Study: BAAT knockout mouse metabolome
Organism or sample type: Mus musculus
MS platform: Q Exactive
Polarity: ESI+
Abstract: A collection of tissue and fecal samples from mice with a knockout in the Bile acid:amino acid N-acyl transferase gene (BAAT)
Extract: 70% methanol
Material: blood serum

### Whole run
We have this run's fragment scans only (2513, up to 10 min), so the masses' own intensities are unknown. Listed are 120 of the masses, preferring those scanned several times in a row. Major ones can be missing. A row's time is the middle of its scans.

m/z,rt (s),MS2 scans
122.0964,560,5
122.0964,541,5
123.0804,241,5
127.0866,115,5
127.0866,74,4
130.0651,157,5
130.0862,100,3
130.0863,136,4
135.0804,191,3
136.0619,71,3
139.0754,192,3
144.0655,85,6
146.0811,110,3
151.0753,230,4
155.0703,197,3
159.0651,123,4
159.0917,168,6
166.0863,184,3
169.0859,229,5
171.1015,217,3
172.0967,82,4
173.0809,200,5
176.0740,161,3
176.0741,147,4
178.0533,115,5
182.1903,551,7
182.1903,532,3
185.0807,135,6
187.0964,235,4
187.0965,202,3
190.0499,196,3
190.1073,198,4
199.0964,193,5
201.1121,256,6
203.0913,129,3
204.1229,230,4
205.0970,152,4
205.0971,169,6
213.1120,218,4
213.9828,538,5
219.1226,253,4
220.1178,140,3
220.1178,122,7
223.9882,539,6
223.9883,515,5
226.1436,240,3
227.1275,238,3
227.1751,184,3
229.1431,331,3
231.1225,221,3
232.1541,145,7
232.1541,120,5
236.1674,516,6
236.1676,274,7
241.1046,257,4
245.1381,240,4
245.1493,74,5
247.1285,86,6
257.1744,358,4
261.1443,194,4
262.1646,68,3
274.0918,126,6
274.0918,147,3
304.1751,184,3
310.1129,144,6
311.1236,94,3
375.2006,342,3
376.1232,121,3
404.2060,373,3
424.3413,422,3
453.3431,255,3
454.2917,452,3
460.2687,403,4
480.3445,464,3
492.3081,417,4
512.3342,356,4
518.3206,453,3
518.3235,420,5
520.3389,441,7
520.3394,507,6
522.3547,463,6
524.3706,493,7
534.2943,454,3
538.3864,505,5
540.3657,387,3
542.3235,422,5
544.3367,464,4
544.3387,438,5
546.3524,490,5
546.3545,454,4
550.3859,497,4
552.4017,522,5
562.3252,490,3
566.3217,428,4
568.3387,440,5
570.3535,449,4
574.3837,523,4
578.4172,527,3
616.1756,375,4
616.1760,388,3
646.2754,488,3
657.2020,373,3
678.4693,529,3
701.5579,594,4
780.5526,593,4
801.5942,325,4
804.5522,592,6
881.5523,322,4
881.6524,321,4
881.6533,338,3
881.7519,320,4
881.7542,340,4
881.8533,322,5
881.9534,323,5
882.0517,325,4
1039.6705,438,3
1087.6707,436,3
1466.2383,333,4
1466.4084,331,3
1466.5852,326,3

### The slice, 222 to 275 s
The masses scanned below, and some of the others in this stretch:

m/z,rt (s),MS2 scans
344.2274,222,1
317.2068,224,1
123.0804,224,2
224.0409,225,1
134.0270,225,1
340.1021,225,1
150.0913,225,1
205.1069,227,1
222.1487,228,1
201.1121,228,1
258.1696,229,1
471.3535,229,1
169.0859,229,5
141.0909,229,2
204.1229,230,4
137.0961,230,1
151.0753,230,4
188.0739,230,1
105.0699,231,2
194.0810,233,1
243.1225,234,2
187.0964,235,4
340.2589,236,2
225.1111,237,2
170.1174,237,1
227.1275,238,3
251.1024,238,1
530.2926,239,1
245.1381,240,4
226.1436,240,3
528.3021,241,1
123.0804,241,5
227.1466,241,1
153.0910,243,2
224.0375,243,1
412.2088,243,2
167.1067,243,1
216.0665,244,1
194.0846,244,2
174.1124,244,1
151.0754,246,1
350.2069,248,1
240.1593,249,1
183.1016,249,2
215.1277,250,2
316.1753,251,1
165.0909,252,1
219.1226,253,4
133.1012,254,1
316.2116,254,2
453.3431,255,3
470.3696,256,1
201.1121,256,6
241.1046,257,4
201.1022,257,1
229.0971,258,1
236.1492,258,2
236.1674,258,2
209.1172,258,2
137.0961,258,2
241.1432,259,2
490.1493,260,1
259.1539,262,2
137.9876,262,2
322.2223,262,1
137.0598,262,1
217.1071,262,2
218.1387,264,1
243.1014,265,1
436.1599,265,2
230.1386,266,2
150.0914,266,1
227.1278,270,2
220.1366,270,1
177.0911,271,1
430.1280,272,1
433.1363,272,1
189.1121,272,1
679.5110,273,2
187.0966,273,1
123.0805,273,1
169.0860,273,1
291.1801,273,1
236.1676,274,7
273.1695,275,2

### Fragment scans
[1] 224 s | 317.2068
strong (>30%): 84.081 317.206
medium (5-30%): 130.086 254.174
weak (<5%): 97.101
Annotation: Ion C15H29N2O5+, likely [M+H]+ of C15H28N2O5; structure open. Confidence 0.99.
Possible structures for C15H28N2O5 [M+H]+ (probability):
- 9-[[(5S)-5-amino-5-carboxypentyl]amino]-9-oxononanoic acid, NC(CCCCNC(=O)CCCCCCCC(=O)O)C(=O)O: 34%
- 9-[[(1S)-5-amino-1-carboxypentyl]amino]-9-oxononanoic acid, NCCCCC(NC(=O)CCCCCCCC(=O)O)C(=O)O (in silico): 13%
- none of these: 53%
Peak formulas, by exact mass:
- 84.081: C5H10N+
- 97.101: C7H13+
- 130.086: C6H12NO2+
- 254.174: C14H24NO3+ (loss of CH5NO2)
- 317.206: C15H29N2O5+ (precursor)

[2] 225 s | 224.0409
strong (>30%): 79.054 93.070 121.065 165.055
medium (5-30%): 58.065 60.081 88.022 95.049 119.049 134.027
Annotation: Ion C7H14NO3S2+, likely [M+H]+ of C7H13NO3S2; structure open. This scan alone may not settle the call. Confidence 0.88.
Possible structures for C7H13NO3S2 [M+H]+ (probability):
- 2-acetamido-3-(methylsulfanylmethylsulfanyl)propanoic acid, CSCSCC(NC(C)=O)C(=O)O: 33%
- 2-acetamido-4-(methyldisulfanyl)butanoic acid, CSSCCC(NC(C)=O)C(=O)O: 4%
- none of these: 63%
Peak formulas, by exact mass:
- 58.065: C3H8N+
- 60.081: C3H10N+
- 79.054: C6H7+
- 88.022: C3H6NS+
- 93.070: C7H9+
- 95.049: C6H7O+
- 134.027: C4H8NO2S+ (loss of C3H6OS)

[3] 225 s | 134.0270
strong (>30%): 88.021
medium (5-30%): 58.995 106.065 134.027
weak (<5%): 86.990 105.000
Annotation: [M+H]+ of Thiazolidine-4-carboxylic acid (C4H7NO2S); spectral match. C(=O)(O)C1CSCN1.
Peak formulas, by exact mass:
- 58.995: C2H3S+ (loss of C2H5NO2)
- 86.990: C3H3OS+ (loss of CH5NO)
- 88.021: C3H6NS+ (loss of CH2O2)
- 105.000: C3H5O2S+ (loss of CH3N)
- 134.027: C4H8NO2S+ (precursor)

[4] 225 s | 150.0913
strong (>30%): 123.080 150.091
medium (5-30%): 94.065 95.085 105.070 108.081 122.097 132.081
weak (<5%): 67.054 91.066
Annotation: The ion is C9H12NO+. Confidence 1.00.
Peak formulas, by exact mass:
- 67.054: C5H7+ (loss of C4H5NO)
- 94.065: C6H8N+ (loss of C3H4O)
- 95.085: C7H11+ (loss of C2HNO)
- 105.070: C8H9+ (loss of CH3NO)
- 108.081: C7H10N+ (loss of C2H2O)
- 122.097: C8H12N+ (loss of CO)
- 123.080: C8H11O+ (loss of HCN)
- 132.081: C9H10N+ (loss of H2O)
- 150.091: C9H12NO+ (precursor)

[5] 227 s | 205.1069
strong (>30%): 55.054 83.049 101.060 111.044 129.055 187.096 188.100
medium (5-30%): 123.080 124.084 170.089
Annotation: Ion C9H17O5+, likely [M+H]+ of C9H16O5; structure open. Confidence 0.99.
Peak formulas, by exact mass:
- 55.054: C4H7+
- 83.049: C5H7O+
- 101.060: C5H9O2+
- 111.044: C6H7O2+
- 123.080: C8H11O+
- 129.055: C6H9O3+ (loss of C3H8O2)
- 187.096: C9H15O4+ (loss of H2O)

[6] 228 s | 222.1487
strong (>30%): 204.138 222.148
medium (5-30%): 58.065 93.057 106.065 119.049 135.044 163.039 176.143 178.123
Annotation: The ion is C13H20NO2+. Confidence 1.00.
Peak formulas, by exact mass:
- 58.065: C3H8N+
- 93.057: C6H7N+•
- 106.065: C7H8N+
- 119.049: C8H7O+
- 135.044: C8H7O2+ (loss of C5H13N)
- 176.143: C12H18N+ (loss of CH2O2)
- 178.123: C11H16NO+ (loss of C2H4O)
- 204.138: C13H18NO+ (loss of H2O)
- 222.148: C13H20NO2+ (precursor)

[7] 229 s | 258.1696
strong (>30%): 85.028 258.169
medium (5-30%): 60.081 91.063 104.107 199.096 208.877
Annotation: Fragments are those of a acylcarnitine. Mass fits CAR 6:1, C13H23NO4, as [M+H]+. The chain is known only by its carbons and double bonds.
Peak formulas, by exact mass:
- 60.081: C3H10N+
- 85.028: C4H5O2+
- 104.107: C5H14NO+
- 199.096: C10H15O4+ (loss of C3H9N)
- 258.169: C13H24NO4+ (precursor)

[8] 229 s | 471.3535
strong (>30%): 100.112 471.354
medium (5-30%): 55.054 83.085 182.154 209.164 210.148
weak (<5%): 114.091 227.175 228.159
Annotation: [M+H]+ of C24H46N4O5; best candidate, uncertain: NCCCCCCNC(=O)CCCCC(=O)NCCCCCCNC(=O)CCCCC(=O)O. Confidence 0.64.
Possible structures for C24H46N4O5 [M+H]+ (probability):
- NCCCCCCNC(=O)CCCCC(=O)NCCCCCCNC(=O)CCCCC(=O)O: 64%
- none of these: 36%
Peak formulas, by exact mass:
- 55.054: C4H7+
- 83.085: C6H11+
- 100.112: C6H14N+
- 114.091: C6H12NO+
- 182.154: C11H20NO+
- 209.164: C12H21N2O+
- 210.148: C12H20NO2+
- 227.175: C12H23N2O2+
- 228.159: C12H22NO3+
- 471.354: C24H47N4O5+ (precursor)

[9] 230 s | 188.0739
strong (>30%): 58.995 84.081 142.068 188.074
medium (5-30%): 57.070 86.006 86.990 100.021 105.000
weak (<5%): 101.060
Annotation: Ion C8H14NO2S+, likely [M+H]+ of C8H13NO2S; structure open. Confidence 0.91.
Possible structures for C8H13NO2S [M+H]+ (probability):
- 2-butan-2-yl-4,5-dihydro-1,3-thiazole-4-carboxylic acid, CCC(C)C1=NC(C(=O)O)CS1: 34%
- CCCCC1=NC(C(=O)O)CS1 (in silico): 11%
- none of these: 55%
Peak formulas, by exact mass:
- 57.070: C4H9+
- 58.995: C2H3S+
- 84.081: C5H10N+
- 86.006: C3H4NS+
- 86.990: C3H3OS+
- 100.021: C4H6NS+ (loss of C4H8O2)
- 101.060: C5H9O2+ (loss of C3H5NS)
- 105.000: C3H5O2S+ (loss of C5H9N)
- 142.068: C7H12NS+ (loss of CH2O2)
- 188.074: C8H14NO2S+ (precursor)

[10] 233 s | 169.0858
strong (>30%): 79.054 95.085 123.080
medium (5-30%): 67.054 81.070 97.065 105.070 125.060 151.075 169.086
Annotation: Elutes with scan 5, and the two masses fit one molecule, C9H16O5, as [M+H]+ there and [M+H-2H2O]+ here. The ion is then C9H13O3+.
Peak formulas, by exact mass:
- 67.054: C5H7+
- 79.054: C6H7+ (loss of C3H6O3)
- 81.070: C6H9+ (loss of C3H4O3)
- 95.085: C7H11+ (loss of C2H2O3)
- 97.065: C6H9O+ (loss of C3H4O2)
- 105.070: C8H9+ (loss of CH2O2 + H2O)
- 123.080: C8H11O+ (loss of CH2O2)
- 125.060: C7H9O2+ (loss of C2H4O)
- 151.075: C9H11O2+ (loss of H2O)
- 169.086: C9H13O3+ (precursor)

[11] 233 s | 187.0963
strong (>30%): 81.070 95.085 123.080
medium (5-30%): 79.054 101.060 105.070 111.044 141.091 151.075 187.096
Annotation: The ion is C9H15O4+. Confidence 1.00.
Peak formulas, by exact mass:
- 79.054: C6H7+
- 81.070: C6H9+
- 95.085: C7H11+ (loss of C2H4O4)
- 101.060: C5H9O2+ (loss of C4H6O2)
- 105.070: C8H9+
- 111.044: C6H7O2+ (loss of C3H8O2)
- 123.080: C8H11O+ (loss of CH2O2 + H2O)
- 141.091: C8H13O2+ (loss of CH2O2)
- 151.075: C9H11O2+ (loss of 2 H2O)
- 187.096: C9H15O4+ (precursor)

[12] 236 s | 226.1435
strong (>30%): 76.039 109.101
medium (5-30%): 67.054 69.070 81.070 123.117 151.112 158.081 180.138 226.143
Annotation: The ion is C12H20NO3+. Confidence 1.00. Class: Carboxylic acids and derivatives.
Peak formulas, by exact mass:
- 67.054: C5H7+
- 69.070: C5H9+
- 76.039: C2H6NO2+
- 81.070: C6H9+
- 109.101: C8H13+
- 123.117: C9H15+
- 151.112: C10H15O+ (loss of C2H5NO2)
- 158.081: C7H12NO3+ (loss of C5H8)
- 180.138: C11H18NO+ (loss of CH2O2)
- 226.143: C12H20NO3+ (precursor)

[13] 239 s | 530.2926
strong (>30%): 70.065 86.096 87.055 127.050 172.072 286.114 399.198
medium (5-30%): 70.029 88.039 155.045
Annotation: Ion C22H40N7O8+, likely [M+H]+ of C22H39N7O8; structure open. Confidence 0.97. Class: Polypeptides.
Peak formulas, by exact mass:
- 70.029: C3H4NO+
- 70.065: C4H8N+
- 86.096: C5H12N+
- 87.055: C3H7N2O+
- 88.039: C3H6NO2+
- 127.050: C5H7N2O2+
- 155.045: C6H7N2O3+
- 172.072: C6H10N3O3+
- 286.114: C10H16N5O5+
- 399.198: C16H27N6O6+

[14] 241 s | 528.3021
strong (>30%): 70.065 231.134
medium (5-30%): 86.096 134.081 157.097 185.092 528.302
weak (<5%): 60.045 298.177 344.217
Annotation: Ion C24H42N5O8+, likely [M+H]+ of C24H41N5O8; structure open. Confidence 0.99.
Peak formulas, by exact mass:
- 60.045: C2H6NO+
- 70.065: C4H8N+
- 86.096: C5H12N+
- 134.081: C5H12NO3+
- 157.097: C7H13N2O2+
- 185.092: C8H13N2O3+
- 231.134: C10H19N2O4+
- 344.217: C16H30N3O5+
- 528.302: C24H42N5O8+ (precursor)

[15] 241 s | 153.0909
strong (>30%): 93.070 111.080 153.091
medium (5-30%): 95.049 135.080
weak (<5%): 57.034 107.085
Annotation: The ion is C9H13O2+. Confidence 1.00.
Peak formulas, by exact mass:
- 57.034: C3H5O+ (loss of C6H8O)
- 93.070: C7H9+ (loss of C2H4O2)
- 95.049: C6H7O+ (loss of C3H6O)
- 107.085: C8H11+ (loss of CH2O2)
- 111.080: C7H11O+ (loss of C2H2O)
- 135.080: C9H11O+ (loss of H2O)
- 153.091: C9H13O2+ (precursor)

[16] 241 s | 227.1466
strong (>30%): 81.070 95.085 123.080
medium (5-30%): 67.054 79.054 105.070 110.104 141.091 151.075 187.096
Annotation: Formula candidates: C13H23OS+, score 0.72. Assuming C13H23OS+: assigned ions: 123.080 C8H11O+, 105.070 C8H9+, 95.085 C7H11+, 81.070 C6H9+, 79.054 C6H7+, 67.054 C5H7+. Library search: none.

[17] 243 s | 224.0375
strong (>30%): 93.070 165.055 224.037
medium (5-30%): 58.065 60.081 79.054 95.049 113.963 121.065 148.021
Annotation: Formula C10H9NO3S ([M+H]+), rings plus double bonds: 7. No structure assigned.
Peak formulas, by exact mass:
- 79.054: C6H7+
- 93.070: C7H9+
- 95.049: C6H7O+
- 113.963: C3NO2S+
- 121.065: C8H9O+
- 148.021: C8H6NS+ (loss of C2H4O3)
- 165.055: C9H9O3+ (loss of CHNS)
- 224.037: C10H10NO3S+ (precursor)

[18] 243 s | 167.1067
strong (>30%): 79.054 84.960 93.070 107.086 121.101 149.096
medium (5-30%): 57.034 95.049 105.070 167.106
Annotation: The ion is C10H15O2+. Confidence 1.00.
Peak formulas, by exact mass:
- 57.034: C3H5O+
- 79.054: C6H7+ (loss of C4H8O2)
- 93.070: C7H9+ (loss of C3H6O2)
- 95.049: C6H7O+ (loss of C4H8O)
- 105.070: C8H9+ (loss of C2H6O2)
- 107.086: C8H11+ (loss of C2H4O2)
- 121.101: C9H13+ (loss of CH2O2)
- 149.096: C10H13O+ (loss of H2O)
- 167.106: C10H15O2+ (precursor)

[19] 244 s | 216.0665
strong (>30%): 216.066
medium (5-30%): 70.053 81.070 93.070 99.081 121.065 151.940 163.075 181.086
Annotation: Fragments with one fitting formula: 121.065 C8H9O+. Formula: undetermined. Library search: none.

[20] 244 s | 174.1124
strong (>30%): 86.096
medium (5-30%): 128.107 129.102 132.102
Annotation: Ion C8H16NO3+, likely [M+H]+ of C8H15NO3; structure open. Confidence 1.00.
Possible structures for C8H15NO3 [M+H]+ (probability):
- N-acetyl-l-leucine, CC(=O)NC(CC(C)C)C(=O)O: 46%
- N-Acetyl-allo-isoleucine, CCC(C)C(NC(C)=O)C(=O)O: 9%
- N-acetyl-d-norleucine, CCCCC(NC(C)=O)C(=O)O: 5%
- none of these: 40%
Peak formulas, by exact mass:
- 86.096: C5H12N+ (loss of C3H4O3)
- 128.107: C7H14NO+ (loss of CH2O2)
- 132.102: C6H14NO2+ (loss of C2H2O)

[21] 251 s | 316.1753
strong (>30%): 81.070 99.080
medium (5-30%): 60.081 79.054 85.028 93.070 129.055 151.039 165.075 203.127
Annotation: Ion C15H26NO6+, likely [M+NH4]+ of C15H22O6; structure open. Confidence 0.86.
Peak formulas, by exact mass:
- 79.054: C6H7+
- 81.070: C6H9+
- 85.028: C4H5O2+
- 93.070: C7H9+
- 99.080: C6H11O+
- 129.055: C6H9O3+
- 151.039: C8H7O3+
- 165.075: C6H13O5+
- 203.127: C10H19O4+

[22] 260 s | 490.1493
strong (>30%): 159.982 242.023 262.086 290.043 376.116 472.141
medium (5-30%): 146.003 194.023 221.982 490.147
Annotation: Formula: undetermined. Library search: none.

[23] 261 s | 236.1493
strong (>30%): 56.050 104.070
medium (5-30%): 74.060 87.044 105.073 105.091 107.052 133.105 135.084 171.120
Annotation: The ion is C10H22NO5+. This scan alone may not settle the call. Confidence 0.97.
Peak formulas, by exact mass:
- 87.044: C4H7O2+
- 105.091: C5H13O2+

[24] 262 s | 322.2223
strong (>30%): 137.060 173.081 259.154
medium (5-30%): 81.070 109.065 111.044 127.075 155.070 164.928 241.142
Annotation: Ion C15H32NO6+, likely [M+NH4]+ of C15H28O6; structure open. Confidence 0.82.
Peak formulas, by exact mass:
- 81.070: C6H9+
- 109.065: C7H9O+
- 111.044: C6H7O2+
- 127.075: C7H11O2+
- 137.060: C8H9O2+
- 155.070: C8H11O3+
- 173.081: C8H13O4+
- 259.154: C13H23O5+

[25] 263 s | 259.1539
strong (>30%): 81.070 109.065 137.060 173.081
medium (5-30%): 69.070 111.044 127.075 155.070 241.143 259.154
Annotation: The ion is C13H23O5+. Confidence 0.99.
Peak formulas, by exact mass:
- 69.070: C5H9+
- 81.070: C6H9+
- 109.065: C7H9O+
- 111.044: C6H7O2+
- 127.075: C7H11O2+
- 137.060: C8H9O2+
- 155.070: C8H11O3+
- 173.081: C8H13O4+ (loss of C5H10O)
- 241.143: C13H21O4+ (loss of H2O)
- 259.154: C13H23O5+ (precursor)

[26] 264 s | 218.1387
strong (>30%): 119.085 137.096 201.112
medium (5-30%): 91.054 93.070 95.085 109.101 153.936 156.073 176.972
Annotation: The ion is C10H20NO4+. Confidence 1.00.
Peak formulas, by exact mass:
- 91.054: C7H7+
- 93.070: C7H9+
- 95.085: C7H11+
- 109.101: C8H13+
- 119.085: C9H11+
- 137.096: C9H13O+
- 201.112: C10H17O4+ (loss of NH3)

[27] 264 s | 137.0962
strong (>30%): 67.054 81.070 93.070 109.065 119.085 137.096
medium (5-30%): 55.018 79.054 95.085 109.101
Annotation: The ion is C9H13O+. Confidence 1.00.
Peak formulas, by exact mass:
- 55.018: C3H3O+ (loss of C6H10)
- 67.054: C5H7+ (loss of C4H6O)
- 79.054: C6H7+ (loss of C3H6O)
- 81.070: C6H9+ (loss of C3H4O)
- 93.070: C7H9+ (loss of C2H4O)
- 95.085: C7H11+ (loss of C2H2O)
- 109.065: C7H9O+ (loss of C2H4)
- 109.101: C8H13+ (loss of CO)
- 119.085: C9H11+ (loss of H2O)
- 137.096: C9H13O+ (precursor)

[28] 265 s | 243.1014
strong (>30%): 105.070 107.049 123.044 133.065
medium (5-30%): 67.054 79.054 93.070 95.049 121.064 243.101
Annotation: Level 2: Equol | C15H14O3 | [M+H]+ | Oc1ccc(C2COc3cc(O)ccc3C2)cc1 Isomers are not excluded.
Peak formulas, by exact mass:
- 79.054: C6H7+
- 95.049: C6H7O+ from *c1ccc(O)cc1
- 105.070: C8H9+
- 107.049: C7H7O+ hydroxybenzyl
- 121.064: C8H9O+
- 123.044: C7H7O2+
- 133.065: C9H9O+
- 243.101: C15H15O3+ (precursor)

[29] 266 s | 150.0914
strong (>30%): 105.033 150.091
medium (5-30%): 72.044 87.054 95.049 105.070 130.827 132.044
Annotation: [M+H]+ of C9H11NO; best candidate, uncertain: N,N-dimethylbenzamide, CN(C)C(=O)c1ccccc1. Confidence 0.51.
Possible structures for C9H11NO [M+H]+ (probability):
- N,N-dimethylbenzamide, CN(C)C(=O)c1ccccc1: 51%
- none of these: 49%
Peak formulas, by exact mass:
- 72.044: C3H6NO+ (loss of C6H6)
- 95.049: C6H7O+ (loss of C3H5N)
- 105.033: C7H5O+ (loss of C2H7N)
- 105.070: C8H9+ (loss of CH3NO)
- 150.091: C9H12NO+ (precursor)

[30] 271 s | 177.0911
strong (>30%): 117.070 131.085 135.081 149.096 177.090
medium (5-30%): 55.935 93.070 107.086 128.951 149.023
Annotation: The ion is C11H13O2+. Confidence 1.00.
Peak formulas, by exact mass:
- 93.070: C7H9+ (loss of C4H4O2)
- 107.086: C8H11+ (loss of C3H2O2)
- 117.070: C9H9+ (loss of C2H4O2)
- 131.085: C10H11+ (loss of CH2O2)
- 135.081: C9H11O+ (loss of C2H2O)
- 149.096: C10H13O+ (loss of CO)
- 177.090: C11H13O2+ (precursor)

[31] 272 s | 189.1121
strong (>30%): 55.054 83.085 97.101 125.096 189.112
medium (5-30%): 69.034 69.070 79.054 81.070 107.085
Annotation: Ion C9H17O4+, likely [M+H]+ of C9H16O4; structure open. Confidence 0.97.
Possible structures for C9H16O4 [M+H]+ (probability):
- Azelaic acid, O=C(O)CCCCCCCC(=O)O: 25%
- 3-ethylheptanedioic acid, CCC(CCCC(=O)O)CC(=O)O: 3%
- 3,4-dimethylheptanedioic acid, CC(CCC(=O)O)C(C)CC(=O)O: 3%
- none of these: 69%
Peak formulas, by exact mass:
- 55.054: C4H7+
- 69.034: C4H5O+
- 69.070: C5H9+
- 79.054: C6H7+
- 81.070: C6H9+
- 83.085: C6H11+
- 97.101: C7H13+ (loss of C2H4O4)
- 107.085: C8H11+
- 125.096: C8H13O+ (loss of CH2O2 + H2O)
- 189.112: C9H17O4+ (precursor)

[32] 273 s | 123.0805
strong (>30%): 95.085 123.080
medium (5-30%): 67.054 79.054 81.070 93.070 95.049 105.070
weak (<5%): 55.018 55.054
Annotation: The ion is C8H11O+. Confidence 1.00.
Peak formulas, by exact mass:
- 55.018: C3H3O+ (loss of C5H8)
- 55.054: C4H7+ (loss of C4H4O)
- 67.054: C5H7+ (loss of C3H4O)
- 79.054: C6H7+ (loss of C2H4O)
- 81.070: C6H9+ (loss of C2H2O)
- 93.070: C7H9+ (loss of CH2O)
- 95.049: C6H7O+ (loss of C2H4)
- 95.085: C7H11+ (loss of CO)
- 105.070: C8H9+ (loss of H2O)
- 123.080: C8H11O+ (precursor)

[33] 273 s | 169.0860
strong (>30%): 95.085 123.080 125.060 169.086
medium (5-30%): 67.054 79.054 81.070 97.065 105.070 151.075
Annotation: The ion is C9H13O3+. Confidence 0.99.
Peak formulas, by exact mass:
- 67.054: C5H7+
- 79.054: C6H7+ (loss of C3H6O3)
- 81.070: C6H9+ (loss of C3H4O3)
- 95.085: C7H11+ (loss of C2H2O3)
- 97.065: C6H9O+ (loss of C3H4O2)
- 105.070: C8H9+ (loss of CH2O2 + H2O)
- 123.080: C8H11O+ (loss of CH2O2)
- 125.060: C7H9O2+ (loss of C2H4O)
- 151.075: C9H11O2+ (loss of H2O)
- 169.086: C9H13O3+ (precursor)

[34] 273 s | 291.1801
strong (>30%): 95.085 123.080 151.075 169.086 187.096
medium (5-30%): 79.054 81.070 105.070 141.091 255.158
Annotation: Ion C14H27O6+, likely [M+H]+ of C14H26O6; structure open. Confidence 0.99.
Peak formulas, by exact mass:
- 79.054: C6H7+
- 81.070: C6H9+
- 95.085: C7H11+
- 105.070: C8H9+
- 123.080: C8H11O+
- 141.091: C8H13O2+
- 151.075: C9H11O2+
- 187.096: C9H15O4+
- 255.158: C14H23O4+ (loss of 2 H2O)

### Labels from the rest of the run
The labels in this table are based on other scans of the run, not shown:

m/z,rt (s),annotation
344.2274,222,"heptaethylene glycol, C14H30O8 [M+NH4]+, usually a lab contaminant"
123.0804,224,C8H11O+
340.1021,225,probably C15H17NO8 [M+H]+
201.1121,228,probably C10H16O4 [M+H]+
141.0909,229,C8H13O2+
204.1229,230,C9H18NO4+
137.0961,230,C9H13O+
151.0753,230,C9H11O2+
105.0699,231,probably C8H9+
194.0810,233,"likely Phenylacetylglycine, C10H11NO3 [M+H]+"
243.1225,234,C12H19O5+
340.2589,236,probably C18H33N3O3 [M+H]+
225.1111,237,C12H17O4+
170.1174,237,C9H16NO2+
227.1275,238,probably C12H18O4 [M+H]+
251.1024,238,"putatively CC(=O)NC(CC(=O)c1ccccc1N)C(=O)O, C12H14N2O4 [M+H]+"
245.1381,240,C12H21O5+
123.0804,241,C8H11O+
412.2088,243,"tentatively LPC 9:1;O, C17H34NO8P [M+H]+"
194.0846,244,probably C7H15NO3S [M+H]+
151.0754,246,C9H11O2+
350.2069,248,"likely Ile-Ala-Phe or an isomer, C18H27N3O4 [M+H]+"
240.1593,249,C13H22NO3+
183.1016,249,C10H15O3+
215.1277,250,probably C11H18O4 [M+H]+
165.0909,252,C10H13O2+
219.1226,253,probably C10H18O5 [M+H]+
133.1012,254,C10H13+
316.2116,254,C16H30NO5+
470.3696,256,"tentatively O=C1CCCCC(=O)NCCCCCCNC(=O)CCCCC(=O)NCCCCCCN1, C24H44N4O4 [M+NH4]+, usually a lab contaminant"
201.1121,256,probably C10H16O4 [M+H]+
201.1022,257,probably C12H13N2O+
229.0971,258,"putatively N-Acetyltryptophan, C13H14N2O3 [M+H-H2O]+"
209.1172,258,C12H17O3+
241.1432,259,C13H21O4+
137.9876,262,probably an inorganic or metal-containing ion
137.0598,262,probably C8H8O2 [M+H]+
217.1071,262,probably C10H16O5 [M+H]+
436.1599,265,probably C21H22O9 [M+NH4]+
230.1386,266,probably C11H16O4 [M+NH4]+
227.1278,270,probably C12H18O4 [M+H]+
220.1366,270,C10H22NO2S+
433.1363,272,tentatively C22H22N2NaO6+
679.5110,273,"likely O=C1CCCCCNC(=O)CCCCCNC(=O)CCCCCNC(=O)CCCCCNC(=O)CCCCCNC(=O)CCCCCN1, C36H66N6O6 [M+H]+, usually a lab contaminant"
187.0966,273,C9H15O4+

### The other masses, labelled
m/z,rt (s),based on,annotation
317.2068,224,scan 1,probably C15H28N2O5 [M+H]+
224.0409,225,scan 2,probably C7H13NO3S2 [M+H]+
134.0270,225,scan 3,"putatively Thiazolidine-4-carboxylic acid, C4H7NO2S [M+H]+"
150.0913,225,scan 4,C9H12NO+
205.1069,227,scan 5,probably C9H16O5 [M+H]+
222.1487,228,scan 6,C13H20NO2+
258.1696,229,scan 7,"CAR 6:1, C13H23NO4 [M+H]+"
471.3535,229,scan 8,"tentatively NCCCCCCNC(=O)CCCCC(=O)NCCCCCCNC(=O)CCCCC(=O)O, C24H46N4O5 [M+H]+, usually a lab contaminant"
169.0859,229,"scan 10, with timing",probably [M+H-2H2O]+ of the molecule that gives 205.1069 (C9H16O5)
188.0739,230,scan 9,probably C8H13NO2S [M+H]+
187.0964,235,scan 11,C9H15O4+
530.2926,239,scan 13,probably C22H39N7O8 [M+H]+
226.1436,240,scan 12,C12H20NO3+
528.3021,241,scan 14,probably C24H41N5O8 [M+H]+
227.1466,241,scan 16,unknown
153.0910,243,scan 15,C9H13O2+
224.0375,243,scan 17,probably C10H9NO3S [M+H]+
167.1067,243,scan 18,C10H15O2+
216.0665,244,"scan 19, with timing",probably [M+Na]+ of the molecule that gives 194.0846 (C7H15NO3S)
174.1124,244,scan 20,probably C8H15NO3 [M+H]+
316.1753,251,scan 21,probably C15H22O6 [M+NH4]+
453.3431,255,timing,"probably [M+H]+ of the molecule that gives 470.3696 (tentatively O=C1CCCCC(=O)NCCCCCCNC(=O)CCCCC(=O)NCCCCCCN1), usually a lab contaminant"
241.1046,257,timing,probably [M+Na]+ of the molecule that gives 219.1226 (C10H18O5)
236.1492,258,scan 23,probably C10H22NO5+
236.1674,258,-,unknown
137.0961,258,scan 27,C9H13O+
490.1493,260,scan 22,unknown
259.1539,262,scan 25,C13H23O5+
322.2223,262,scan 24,probably C15H28O6 [M+NH4]+
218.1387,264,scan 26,C10H20NO4+
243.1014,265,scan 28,"putatively Equol, C15H14O3 [M+H]+"
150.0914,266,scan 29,"tentatively N,N-dimethylbenzamide, C9H11NO [M+H]+"
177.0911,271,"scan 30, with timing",probably [M+H-2H2O]+ of the molecule that gives 230.1386 (C11H16O4)
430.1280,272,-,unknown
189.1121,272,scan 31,probably C9H16O4 [M+H]+
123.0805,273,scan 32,C8H11O+
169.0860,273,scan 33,C9H13O3+
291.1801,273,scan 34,probably C14H26O6 [M+H]+
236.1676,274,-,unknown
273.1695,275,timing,probably [M+H-H2O]+ of the molecule that gives 291.1801 (C14H26O6)

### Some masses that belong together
- At 227 s, 2 masses probably come from one molecule, C9H16O5: 205.1069 [M+H]+ and 169.0859 [M+H-2H2O]+.
- At 244 s, 2 masses probably come from one molecule, C7H15NO3S: 194.0846 [M+H]+ and 216.0665 [M+Na]+.
- At 253 s, 2 masses probably come from one molecule, C10H18O5: 219.1226 [M+H]+ and 241.1046 [M+Na]+.
- At 256 s, 2 masses probably come from one molecule, tentatively O=C1CCCCC(=O)NCCCCCCNC(=O)CCCCC(=O)NCCCCCCN1 (C24H44N4O4), usually a lab contaminant: 470.3696 [M+NH4]+ and 453.3431 [M+H]+.
- At 266 s, 2 masses probably come from one molecule, C11H16O4: 230.1386 [M+NH4]+ and 177.0911 [M+H-2H2O]+.
- At 273 s, 2 masses probably come from one molecule, C14H26O6: 291.1801 [M+H]+ and 273.1695 [M+H-H2O]+.